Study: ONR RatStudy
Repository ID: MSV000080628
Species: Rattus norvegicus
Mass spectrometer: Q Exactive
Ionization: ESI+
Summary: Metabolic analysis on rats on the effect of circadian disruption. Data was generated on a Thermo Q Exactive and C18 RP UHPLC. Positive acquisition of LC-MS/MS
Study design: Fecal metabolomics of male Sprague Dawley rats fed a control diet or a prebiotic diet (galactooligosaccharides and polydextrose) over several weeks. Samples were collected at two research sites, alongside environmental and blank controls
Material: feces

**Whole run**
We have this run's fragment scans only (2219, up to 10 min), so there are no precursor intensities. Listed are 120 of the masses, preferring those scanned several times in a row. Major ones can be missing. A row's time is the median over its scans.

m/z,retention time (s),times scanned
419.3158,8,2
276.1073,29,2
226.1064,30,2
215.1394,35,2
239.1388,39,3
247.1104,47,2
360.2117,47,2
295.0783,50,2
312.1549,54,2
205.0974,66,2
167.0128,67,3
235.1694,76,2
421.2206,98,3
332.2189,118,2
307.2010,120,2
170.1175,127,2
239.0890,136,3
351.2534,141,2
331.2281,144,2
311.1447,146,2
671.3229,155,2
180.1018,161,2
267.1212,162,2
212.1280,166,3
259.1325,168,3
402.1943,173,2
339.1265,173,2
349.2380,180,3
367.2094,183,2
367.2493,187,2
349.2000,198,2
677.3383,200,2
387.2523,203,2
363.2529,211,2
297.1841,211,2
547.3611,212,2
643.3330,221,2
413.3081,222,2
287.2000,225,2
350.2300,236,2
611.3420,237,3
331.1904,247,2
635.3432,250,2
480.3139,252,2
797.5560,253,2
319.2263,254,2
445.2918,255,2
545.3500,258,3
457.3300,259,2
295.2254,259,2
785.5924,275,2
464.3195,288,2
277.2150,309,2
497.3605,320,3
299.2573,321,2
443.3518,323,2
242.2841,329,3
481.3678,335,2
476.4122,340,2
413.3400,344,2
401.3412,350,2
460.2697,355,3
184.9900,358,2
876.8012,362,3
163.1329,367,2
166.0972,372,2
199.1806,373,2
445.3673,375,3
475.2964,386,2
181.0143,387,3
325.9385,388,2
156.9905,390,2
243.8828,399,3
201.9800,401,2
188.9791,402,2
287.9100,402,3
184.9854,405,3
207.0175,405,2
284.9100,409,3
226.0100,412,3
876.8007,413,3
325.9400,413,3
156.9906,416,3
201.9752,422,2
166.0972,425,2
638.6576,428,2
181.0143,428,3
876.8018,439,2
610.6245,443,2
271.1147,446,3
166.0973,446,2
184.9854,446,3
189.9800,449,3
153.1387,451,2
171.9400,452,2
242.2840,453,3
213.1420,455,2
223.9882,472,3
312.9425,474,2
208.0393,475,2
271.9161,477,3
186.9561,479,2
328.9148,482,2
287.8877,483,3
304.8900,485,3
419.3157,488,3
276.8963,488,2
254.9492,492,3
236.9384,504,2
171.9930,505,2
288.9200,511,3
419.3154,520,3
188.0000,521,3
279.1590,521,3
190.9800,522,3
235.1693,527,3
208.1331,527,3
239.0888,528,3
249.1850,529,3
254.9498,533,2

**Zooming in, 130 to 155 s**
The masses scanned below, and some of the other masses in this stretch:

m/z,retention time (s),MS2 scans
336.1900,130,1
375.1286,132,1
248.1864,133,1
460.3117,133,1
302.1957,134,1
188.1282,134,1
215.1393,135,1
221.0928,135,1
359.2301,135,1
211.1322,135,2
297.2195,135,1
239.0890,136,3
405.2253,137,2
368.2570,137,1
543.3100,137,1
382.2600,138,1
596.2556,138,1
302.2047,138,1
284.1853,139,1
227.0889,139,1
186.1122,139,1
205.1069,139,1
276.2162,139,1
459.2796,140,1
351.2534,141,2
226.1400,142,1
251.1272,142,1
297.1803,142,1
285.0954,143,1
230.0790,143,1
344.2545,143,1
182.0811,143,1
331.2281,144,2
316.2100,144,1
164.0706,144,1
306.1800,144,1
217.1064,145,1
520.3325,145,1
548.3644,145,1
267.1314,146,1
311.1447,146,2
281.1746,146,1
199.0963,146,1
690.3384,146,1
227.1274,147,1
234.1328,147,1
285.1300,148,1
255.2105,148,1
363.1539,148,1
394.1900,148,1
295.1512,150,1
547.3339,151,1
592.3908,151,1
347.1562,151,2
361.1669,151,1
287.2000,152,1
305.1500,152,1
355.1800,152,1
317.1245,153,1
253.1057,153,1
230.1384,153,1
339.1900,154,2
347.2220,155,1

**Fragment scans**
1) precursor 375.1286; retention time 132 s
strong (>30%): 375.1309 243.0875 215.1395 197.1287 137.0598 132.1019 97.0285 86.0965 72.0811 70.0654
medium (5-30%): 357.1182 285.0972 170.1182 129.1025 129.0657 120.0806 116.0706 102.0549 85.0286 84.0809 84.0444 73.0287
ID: Tentative composition C17H19N4O6+.
Structure candidates for C17H18N4O6 [M+H]+, most likely first:
  Vitamin B2 aldehyde, Cc1cc2nc3c(=O)[nH]c(=O)nc-3n(CC(O)C(O)C(O)C=O)c2cc1C: 41%
  Cc1cc2nc3c(=O)[nH]c(=O)nc-3n(CC3OC(O)C(O)C3O)c2cc1C: 11%
  Cc1cc2nc3c(=O)[nH]c(=O)nc-3n(C3OCC(O)C(O)C3O)c2cc1C: 6%
  something else: 42%
Peaks:
  70.0654 C4H8N+
  72.0811 C4H10N+
  73.0287 C3H5O2+
  84.0444 C4H6NO+
  84.0809 C5H10N+
  85.0286 C4H5O2+
  86.0965 C5H12N+
  97.0285 C5H5O2+
  102.0549 C4H8NO2+
  116.0706 C5H10NO2+
  120.0806 C8H10N+
  129.0657 C5H9N2O2+
  129.1025 C6H13N2O+
  137.0598 C8H9O2+
  243.0875 C12H11N4O2+
  285.0972 C14H13N4O3+ (C3H6O3 lost)
  357.1182 C17H17N4O5+ (H2O lost)
  375.1309 C17H19N4O6+ precursor

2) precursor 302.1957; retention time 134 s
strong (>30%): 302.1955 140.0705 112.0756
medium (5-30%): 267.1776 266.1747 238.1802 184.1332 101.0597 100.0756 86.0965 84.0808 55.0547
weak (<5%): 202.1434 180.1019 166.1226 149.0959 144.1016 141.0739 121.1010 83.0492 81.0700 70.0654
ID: Likely formula C15H27NO5 ([M+H]+, ion C15H28NO5+).
Peaks:
  55.0547 C4H7+
  70.0654 C4H8N+
  81.0700 C6H9+
  83.0492 C5H7O+
  84.0808 C5H10N+
  86.0965 C5H12N+
  100.0756 C5H10NO+
  101.0597 C5H9O2+
  112.0756 C6H10NO+
  140.0705 C7H10NO2+
  144.1016 C7H14NO2+
  149.0959 C10H13O+
  166.1226 C10H16NO+
  184.1332 C10H18NO2+
  202.1434 C10H20NO3+
  238.1802 C14H24NO2+ (CH2O2 + H2O lost)
  266.1747 C15H24NO3+ (2 H2O lost)
  302.1955 C15H28NO5+ precursor

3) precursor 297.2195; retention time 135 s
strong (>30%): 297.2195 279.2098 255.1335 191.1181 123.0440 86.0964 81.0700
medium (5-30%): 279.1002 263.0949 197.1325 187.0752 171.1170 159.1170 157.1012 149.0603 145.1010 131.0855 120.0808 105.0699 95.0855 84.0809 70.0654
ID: Neutral losses: H2O to 279.2098. Small ions: 171.1170 C13H15+, 159.1170 C12H15+, 157.1012 C12H13+, 145.1010 C11H13+, 131.0855 C10H11+, 105.0699 C8H9+, 95.0855 C7H11+, 86.0964 C5H12N+, 84.0809 C5H10N+, 81.0700 C6H9+, 70.0654 C4H8N+.

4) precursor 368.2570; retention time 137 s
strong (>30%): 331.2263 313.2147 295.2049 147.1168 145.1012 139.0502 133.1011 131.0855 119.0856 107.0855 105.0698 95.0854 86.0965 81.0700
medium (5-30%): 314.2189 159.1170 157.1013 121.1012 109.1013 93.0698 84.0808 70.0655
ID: Small ions: 159.1170 C12H15+, 157.1013 C12H13+, 147.1168 C11H15+, 145.1012 C11H13+, 139.0502 C6H7N2O2+, 133.1011 C10H13+, 131.0855 C10H11+, 119.0856 C9H11+, 109.1013 C8H13+, 107.0855 C8H11+, 105.0698 C8H9+, 95.0854 C7H11+, 93.0698 C7H9+, 86.0965 C5H12N+, 84.0808 C5H10N+, 81.0700 C6H9+, 70.0655 C4H8N+.

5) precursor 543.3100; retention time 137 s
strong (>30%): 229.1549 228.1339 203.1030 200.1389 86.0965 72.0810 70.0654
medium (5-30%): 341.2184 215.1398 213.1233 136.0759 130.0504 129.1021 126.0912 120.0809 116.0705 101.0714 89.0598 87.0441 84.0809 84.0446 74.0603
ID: Likely formula C24H42N6O8 ([M+H]+, ion C24H43N6O8+). Class: Polypeptides.
Peaks:
  70.0654 C4H8N+
  72.0810 C4H10N+
  74.0603 C3H8NO+
  84.0446 C4H6NO+
  84.0809 C5H10N+
  86.0965 C5H12N+
  87.0441 C4H7O2+
  89.0598 C4H9O2+
  101.0714 C4H9N2O+
  116.0705 C5H10NO2+
  120.0809 C8H10N+
  126.0912 C7H12NO+
  129.1021 C6H13N2O+
  130.0504 C5H8NO3+
  136.0759 C8H10NO+
  200.1389 C9H18N3O2+
  213.1233 C10H17N2O3+
  215.1398 C10H19N2O3+
  228.1339 C10H18N3O3+
  229.1549 C11H21N2O3+

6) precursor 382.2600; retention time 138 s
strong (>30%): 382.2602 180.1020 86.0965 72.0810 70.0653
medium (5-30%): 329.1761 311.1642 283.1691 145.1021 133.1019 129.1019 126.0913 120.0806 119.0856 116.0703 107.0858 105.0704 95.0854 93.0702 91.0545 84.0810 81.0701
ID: Formula candidates: C21H36NO5+ 0.89. If right, neutral C21H35NO5, [M+H]+. Under C21H36NO5+: assigned product ions: 283.1691 C19H23O2+, 180.1020 C10H14NO2+, 145.1021 C11H13+, 133.1019 C10H13+, 126.0913 C7H12NO+, 120.0806 C8H10N+, 119.0856 C9H11+, 116.0703 C5H10NO2+, 107.0858 C8H11+, 105.0704 C8H9+, 95.0854 C7H11+, 93.0702 C7H9+, 91.0545 C7H7+, 86.0965 C5H12N+, 84.0810 C5H10N+, 81.0701 C6H9+, 72.0810 C4H10N+, 70.0653 C4H8N+.

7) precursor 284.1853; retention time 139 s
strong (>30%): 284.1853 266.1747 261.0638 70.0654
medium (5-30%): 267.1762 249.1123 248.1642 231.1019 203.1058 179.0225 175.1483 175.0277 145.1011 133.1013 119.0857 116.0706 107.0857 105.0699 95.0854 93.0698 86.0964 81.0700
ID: The ion is C15H26NO4+.
Peaks:
  70.0654 C4H8N+
  81.0700 C6H9+
  86.0964 C5H12N+
  93.0698 C7H9+
  95.0854 C7H11+
  105.0699 C8H9+
  107.0857 C8H11+
  116.0706 C5H10NO2+
  119.0857 C9H11+
  133.1013 C10H13+
  145.1011 C11H13+
  175.1483 C13H19+
  203.1058 C13H15O2+
  248.1642 C15H22NO2+ (2 H2O lost)
  266.1747 C15H24NO3+ (H2O lost)
  284.1853 C15H26NO4+ precursor

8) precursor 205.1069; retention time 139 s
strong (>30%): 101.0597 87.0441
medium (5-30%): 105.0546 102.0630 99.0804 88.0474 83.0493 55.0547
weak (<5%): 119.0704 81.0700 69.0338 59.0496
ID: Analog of 3-hydroxybutyroyl 5-aminovaleric acid (CC(O)CC(=O)NCCCCC(=O)O); mass difference +0.9840, +O -HN. So [M+H]+ of C9H16O5. Treat the relationship as a lead only.
Peaks:
  55.0547 C4H7+
  69.0338 C4H5O+
  83.0493 C5H7O+
  87.0441 C4H7O2+
  101.0597 C5H9O2+
  105.0546 C4H9O3+
  119.0704 C5H11O3+ (C4H6O2 lost)

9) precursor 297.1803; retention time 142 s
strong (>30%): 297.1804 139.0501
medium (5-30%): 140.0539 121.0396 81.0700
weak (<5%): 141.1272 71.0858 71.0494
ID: Tentative composition C15H25N2O4+. This spectrum alone may not be enough to confirm it.
Peaks:
  81.0700 C6H9+
  121.0396 C6H5N2O+
  139.0501 C6H7N2O2+
  141.1272 C9H17O+
  297.1804 C15H25N2O4+ precursor

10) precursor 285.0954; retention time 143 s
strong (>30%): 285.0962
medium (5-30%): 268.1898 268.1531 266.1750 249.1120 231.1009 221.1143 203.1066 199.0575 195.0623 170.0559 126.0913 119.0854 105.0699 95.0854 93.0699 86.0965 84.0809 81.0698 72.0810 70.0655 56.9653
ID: Small ions: 119.0854 C9H11+, 105.0699 C8H9+, 95.0854 C7H11+, 93.0699 C7H9+, 84.0809 C5H10N+, 81.0698 C6H9+, 72.0810 C4H10N+, 70.0655 C4H8N+.

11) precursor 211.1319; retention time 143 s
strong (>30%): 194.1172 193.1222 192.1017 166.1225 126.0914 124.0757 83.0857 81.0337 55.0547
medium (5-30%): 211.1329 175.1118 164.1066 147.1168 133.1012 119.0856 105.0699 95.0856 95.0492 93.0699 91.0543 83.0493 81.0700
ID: Likely formula C12H18O3 ([M+H]+, ion C12H19O3+).
Structure candidates for C12H18O3 [M+H]+, most likely first:
  2-furan-octanoic acid, O=C(O)CCCCCCCc1ccco1: 47%
  something else: 53%
Peaks:
  55.0547 C4H7+
  81.0337 C5H5O+
  81.0700 C6H9+
  83.0493 C5H7O+
  83.0857 C6H11+
  91.0543 C7H7+
  93.0699 C7H9+
  95.0492 C6H7O+
  95.0856 C7H11+
  105.0699 C8H9+
  119.0856 C9H11+ (C3H8O3 lost)
  133.1012 C10H13+ (C2H6O3 lost)
  147.1168 C11H15+ (CH2O2 + H2O lost)
  175.1118 C12H15O+ (2 H2O lost)
  193.1222 C12H17O2+ (H2O lost)
  211.1329 C12H19O3+ precursor

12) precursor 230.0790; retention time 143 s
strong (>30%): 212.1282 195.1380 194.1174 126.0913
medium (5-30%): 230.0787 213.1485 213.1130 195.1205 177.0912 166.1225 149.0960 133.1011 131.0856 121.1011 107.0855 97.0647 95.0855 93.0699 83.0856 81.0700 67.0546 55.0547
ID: Small ions: 133.1011 C10H13+, 131.0856 C10H11+, 107.0855 C8H11+, 95.0855 C7H11+, 93.0699 C7H9+, 83.0856 C6H11+, 81.0700 C6H9+, 67.0546 C5H7+, 55.0547 C4H7+.

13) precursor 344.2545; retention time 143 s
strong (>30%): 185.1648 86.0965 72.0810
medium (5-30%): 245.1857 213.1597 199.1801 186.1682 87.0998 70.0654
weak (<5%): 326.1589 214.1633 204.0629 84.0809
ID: Likely formula C17H33N3O4 ([M+H]+, ion C17H34N3O4+).
Structure candidates for C17H33N3O4 [M+H]+, most likely first:
  Val-Ile-Ile, CCC(C)C(NC(=O)C(NC(=O)C(N)C(C)C)C(C)CC)C(=O)O: 6%
  Val-Ile-Leu, CCC(C)C(NC(=O)C(N)C(C)C)C(=O)NC(CC(C)C)C(=O)O: 4%
  Val-Leu-Ile, CCC(C)C(NC(=O)C(CC(C)C)NC(=O)C(N)C(C)C)C(=O)O: 3%
  something else: 87%
Peaks:
  70.0654 C4H8N+
  72.0810 C4H10N+
  86.0965 C5H12N+
  185.1648 C10H21N2O+
  199.1801 C11H23N2O+
  213.1597 C11H21N2O2+
  245.1857 C12H25N2O3+ (C5H9NO lost)

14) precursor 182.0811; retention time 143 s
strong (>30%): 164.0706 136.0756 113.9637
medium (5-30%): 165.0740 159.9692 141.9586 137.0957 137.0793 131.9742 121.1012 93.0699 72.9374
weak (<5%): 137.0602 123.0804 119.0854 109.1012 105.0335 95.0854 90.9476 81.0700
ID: Likely formula C9H11NO3 ([M+H]+, ion C9H12NO3+).
Peaks:
  93.0699 C7H9+ (C2H3NO3 lost)
  136.0756 C8H10NO+ (CH2O2 lost)
  164.0706 C9H10NO2+ (H2O lost)

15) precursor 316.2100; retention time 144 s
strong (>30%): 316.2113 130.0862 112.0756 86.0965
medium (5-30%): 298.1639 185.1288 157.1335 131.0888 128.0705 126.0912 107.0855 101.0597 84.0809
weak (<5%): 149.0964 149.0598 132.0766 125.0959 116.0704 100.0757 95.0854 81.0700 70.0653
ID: Tentative composition C16H30NO5+. This spectrum alone may not be enough to confirm it.
Structure candidates for C16H29NO5 [M+H]+, most likely first:
  COC(=O)CCC(=O)OCCN1C(C)(C)CC(O)CC1(C)C: 27%
  C=C(CC(=O)OC)OOCCN1C(C)(C)CC(O)CC1(C)C: 3%
  something else: 70%
Peaks:
  81.0700 C6H9+
  84.0809 C5H10N+
  86.0965 C5H12N+
  101.0597 C5H9O2+
  107.0855 C8H11+
  112.0756 C6H10NO+
  116.0704 C5H10NO2+
  126.0912 C7H12NO+
  128.0705 C6H10NO2+
  130.0862 C6H12NO2+
  316.2113 C16H30NO5+ precursor

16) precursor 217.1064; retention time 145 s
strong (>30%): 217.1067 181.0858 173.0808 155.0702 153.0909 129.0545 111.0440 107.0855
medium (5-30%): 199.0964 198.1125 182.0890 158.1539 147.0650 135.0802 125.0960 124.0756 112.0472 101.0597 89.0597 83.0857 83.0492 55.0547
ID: Likely formula C10H16O5 ([M+H]+, ion C10H17O5+).
Peaks:
  55.0547 C4H7+
  83.0492 C5H7O+
  83.0857 C6H11+
  89.0597 C4H9O2+
  101.0597 C5H9O2+
  107.0855 C8H11+
  111.0440 C6H7O2+
  125.0960 C8H13O+ (C2H4O4 lost)
  129.0545 C6H9O3+ (C4H8O2 lost)
  135.0802 C9H11O+
  147.0650 C6H11O4+ (C4H6O lost)
  153.0909 C9H13O2+ (CH2O2 + H2O lost)
  155.0702 C8H11O3+ (C2H6O2 lost)
  173.0808 C8H13O4+ (C2H4O lost)
  181.0858 C10H13O3+ (2 H2O lost)
  199.0964 C10H15O4+ (H2O lost)
  217.1067 C10H17O5+ precursor

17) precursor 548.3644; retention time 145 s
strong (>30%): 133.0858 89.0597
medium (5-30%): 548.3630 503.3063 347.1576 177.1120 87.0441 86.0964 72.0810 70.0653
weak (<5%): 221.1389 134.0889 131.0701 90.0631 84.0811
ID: Tentative composition C24H54NO12+.
Peaks:
  70.0653 C4H8N+
  72.0810 C4H10N+
  86.0964 C5H12N+
  87.0441 C4H7O2+
  89.0597 C4H9O2+
  133.0858 C6H13O3+
  177.1120 C8H17O4+
  221.1389 C10H21O5+
  503.3063 C22H47O12+ (C2H7N lost)
  548.3630 C24H54NO12+ precursor

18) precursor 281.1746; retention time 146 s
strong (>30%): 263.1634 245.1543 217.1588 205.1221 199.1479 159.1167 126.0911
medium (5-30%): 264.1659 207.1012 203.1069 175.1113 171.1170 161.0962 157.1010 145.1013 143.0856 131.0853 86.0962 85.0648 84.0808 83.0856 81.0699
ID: Neutral losses: H2O to 263.1634, 2 H2O to 245.1543, CH2O2 + H2O to 217.1588. Small ions: 159.1167 C12H15+, 145.1013 C11H13+, 131.0853 C10H11+, 86.0962 C5H12N+, 84.0808 C5H10N+, 83.0856 C6H11+, 81.0699 C6H9+.

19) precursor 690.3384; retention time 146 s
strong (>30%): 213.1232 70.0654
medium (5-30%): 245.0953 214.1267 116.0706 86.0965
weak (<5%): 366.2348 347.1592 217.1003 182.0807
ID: The ion is C30H52N5O11S+.
Peaks:
  70.0654 C4H8N+
  86.0965 C5H12N+
  116.0706 C5H10NO2+
  182.0807 C9H12NO3+
  213.1232 C10H17N2O3+
  366.2348 C14H32N5O6+

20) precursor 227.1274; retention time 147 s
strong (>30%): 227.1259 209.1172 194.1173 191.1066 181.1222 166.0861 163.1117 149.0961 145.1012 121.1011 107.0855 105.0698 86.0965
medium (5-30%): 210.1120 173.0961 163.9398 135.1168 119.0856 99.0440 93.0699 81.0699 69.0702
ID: Neutral losses: H2O to 209.1172, 2 H2O to 191.1066, CH2O2 to 181.1222, CH2O2 + H2O to 163.1117. Small ions: 135.1168 C10H15+, 119.0856 C9H11+, 107.0855 C8H11+, 105.0698 C8H9+, 93.0699 C7H9+, 86.0965 C5H12N+, 81.0699 C6H9+, 69.0702 C5H9+.

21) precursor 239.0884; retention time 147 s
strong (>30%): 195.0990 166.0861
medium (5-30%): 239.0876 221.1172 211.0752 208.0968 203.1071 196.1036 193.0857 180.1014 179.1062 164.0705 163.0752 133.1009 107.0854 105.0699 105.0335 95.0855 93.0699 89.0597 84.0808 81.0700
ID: Tentative composition C10H16NaO5+. This scan alone may not settle the call.

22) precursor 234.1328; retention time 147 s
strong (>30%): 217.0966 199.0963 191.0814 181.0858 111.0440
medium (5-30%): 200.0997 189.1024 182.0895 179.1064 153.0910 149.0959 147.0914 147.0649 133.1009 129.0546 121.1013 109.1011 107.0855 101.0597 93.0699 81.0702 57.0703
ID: Likely formula C10H16O5 ([M+NH4]+, ion C10H20NO5+). This scan alone may not settle the call.
Peaks:
  57.0703 C4H9+
  81.0702 C6H9+
  93.0699 C7H9+
  101.0597 C5H9O2+
  107.0855 C8H11+
  109.1011 C8H13+
  111.0440 C6H7O2+
  129.0546 C6H9O3+
  147.0649 C6H11O4+ (C4H9NO lost)
  153.0910 C9H13O2+
  181.0858 C10H13O3+ (2 H2O + NH3 lost)
  199.0963 C10H15O4+ (H2O + NH3 lost)

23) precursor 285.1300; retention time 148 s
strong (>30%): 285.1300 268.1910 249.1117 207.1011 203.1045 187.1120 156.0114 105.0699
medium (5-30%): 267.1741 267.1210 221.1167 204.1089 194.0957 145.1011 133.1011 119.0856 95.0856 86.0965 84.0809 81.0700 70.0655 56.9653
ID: Small ions: 145.1011 C11H13+, 133.1011 C10H13+, 119.0856 C9H11+, 105.0699 C8H9+, 95.0856 C7H11+, 84.0809 C5H10N+, 81.0700 C6H9+, 70.0655 C4H8N+.

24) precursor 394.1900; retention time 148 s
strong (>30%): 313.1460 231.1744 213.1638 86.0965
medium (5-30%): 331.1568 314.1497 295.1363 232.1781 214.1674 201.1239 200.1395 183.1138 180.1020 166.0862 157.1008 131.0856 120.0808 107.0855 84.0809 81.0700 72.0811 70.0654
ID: Small ions: 157.1008 C12H13+, 131.0856 C10H11+, 120.0808 C8H10N+, 107.0855 C8H11+, 86.0965 C5H12N+, 84.0809 C5H10N+, 81.0700 C6H9+, 72.0811 C4H10N+, 70.0654 C4H8N+.

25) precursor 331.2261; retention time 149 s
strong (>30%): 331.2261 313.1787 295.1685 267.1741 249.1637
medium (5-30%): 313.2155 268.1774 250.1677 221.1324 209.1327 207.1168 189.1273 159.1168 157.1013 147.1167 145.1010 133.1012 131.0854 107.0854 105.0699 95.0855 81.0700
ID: Neutral losses: H2O to 313.2155. Small ions: 159.1168 C12H15+, 157.1013 C12H13+, 147.1167 C11H15+, 145.1010 C11H13+, 133.1012 C10H13+, 131.0854 C10H11+, 107.0854 C8H11+, 105.0699 C8H9+, 95.0855 C7H11+, 81.0700 C6H9+.

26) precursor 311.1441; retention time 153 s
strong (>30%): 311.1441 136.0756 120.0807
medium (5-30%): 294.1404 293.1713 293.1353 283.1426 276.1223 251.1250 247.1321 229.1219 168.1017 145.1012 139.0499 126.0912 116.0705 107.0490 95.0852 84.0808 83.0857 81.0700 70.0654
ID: Small ions: 145.1012 C11H13+, 139.0499 C6H7N2O2+, 120.0807 C8H10N+, 116.0705 C5H10NO2+, 95.0852 C7H11+, 84.0808 C5H10N+, 83.0857 C6H11+, 81.0700 C6H9+, 70.0654 C4H8N+.

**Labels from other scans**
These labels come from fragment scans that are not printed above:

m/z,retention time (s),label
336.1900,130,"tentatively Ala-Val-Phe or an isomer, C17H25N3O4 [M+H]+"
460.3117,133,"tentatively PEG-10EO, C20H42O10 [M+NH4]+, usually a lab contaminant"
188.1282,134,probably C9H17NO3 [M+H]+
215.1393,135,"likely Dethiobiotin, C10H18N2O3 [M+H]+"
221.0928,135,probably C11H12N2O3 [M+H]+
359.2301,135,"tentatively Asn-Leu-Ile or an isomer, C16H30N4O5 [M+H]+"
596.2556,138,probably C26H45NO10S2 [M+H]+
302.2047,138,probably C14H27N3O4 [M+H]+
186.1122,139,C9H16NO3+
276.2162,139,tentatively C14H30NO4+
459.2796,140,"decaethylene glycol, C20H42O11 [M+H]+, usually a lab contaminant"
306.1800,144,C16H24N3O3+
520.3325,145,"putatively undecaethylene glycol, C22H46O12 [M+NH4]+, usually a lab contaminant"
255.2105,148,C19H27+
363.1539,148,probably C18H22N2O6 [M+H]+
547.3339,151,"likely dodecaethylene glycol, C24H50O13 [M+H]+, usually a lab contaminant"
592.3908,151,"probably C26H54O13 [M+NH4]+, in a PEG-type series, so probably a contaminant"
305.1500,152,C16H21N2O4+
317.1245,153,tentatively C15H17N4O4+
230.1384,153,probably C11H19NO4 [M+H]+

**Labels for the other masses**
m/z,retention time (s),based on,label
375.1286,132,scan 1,tentatively C17H19N4O6+
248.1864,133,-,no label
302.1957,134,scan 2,probably C15H27NO5 [M+H]+
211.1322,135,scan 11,probably C12H18O3 [M+H]+
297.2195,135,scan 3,no label
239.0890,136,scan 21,tentatively C10H16NaO5+
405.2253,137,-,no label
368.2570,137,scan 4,no label
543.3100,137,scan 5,probably C24H42N6O8 [M+H]+
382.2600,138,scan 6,no label
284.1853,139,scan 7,C15H26NO4+
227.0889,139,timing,probably [M+Na]+ of the molecule that gives 205.1069 (C9H16O5)
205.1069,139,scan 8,probably C9H16O5 [M+H]+
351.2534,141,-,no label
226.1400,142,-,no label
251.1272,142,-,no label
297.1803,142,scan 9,tentatively C15H25N2O4+
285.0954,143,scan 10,no label
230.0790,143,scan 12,no label
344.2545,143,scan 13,probably C17H33N3O4 [M+H]+
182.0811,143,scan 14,probably C9H11NO3 [M+H]+
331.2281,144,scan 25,no label
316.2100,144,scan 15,tentatively C16H30NO5+
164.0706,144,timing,probably [M+H-H2O]+ of the molecule that gives 182.0811 (C9H11NO3)
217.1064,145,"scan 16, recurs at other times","probably C10H16O5 [M+H]+ (perhaps background, or a peak's tail)"
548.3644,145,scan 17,"tentatively C24H54NO12+, in a PEG-type series, so probably a contaminant"
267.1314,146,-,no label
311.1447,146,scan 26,no label
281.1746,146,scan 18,no label
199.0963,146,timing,probably [M+H-H2O]+ of the molecule that gives 234.1328 (C10H16O5)
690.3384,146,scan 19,C30H52N5O11S+
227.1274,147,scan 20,no label
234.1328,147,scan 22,probably C10H16O5 [M+NH4]+
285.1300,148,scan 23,no label
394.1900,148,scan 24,no label
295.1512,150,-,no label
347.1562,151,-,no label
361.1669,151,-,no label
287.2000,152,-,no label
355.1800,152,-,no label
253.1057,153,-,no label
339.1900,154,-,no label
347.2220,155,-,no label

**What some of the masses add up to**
- At 139 s, 2 masses probably come from one molecule, C9H16O5: 205.1069 [M+H]+ and 227.0889 [M+Na]+.
- At 143 s, 2 masses probably come from one molecule, C9H11NO3: 182.0811 [M+H]+ and 164.0706 [M+H-H2O]+.
- At 147 s, 2 masses probably come from one molecule, C10H16O5: 234.1328 [M+NH4]+ and 199.0963 [M+H-H2O]+.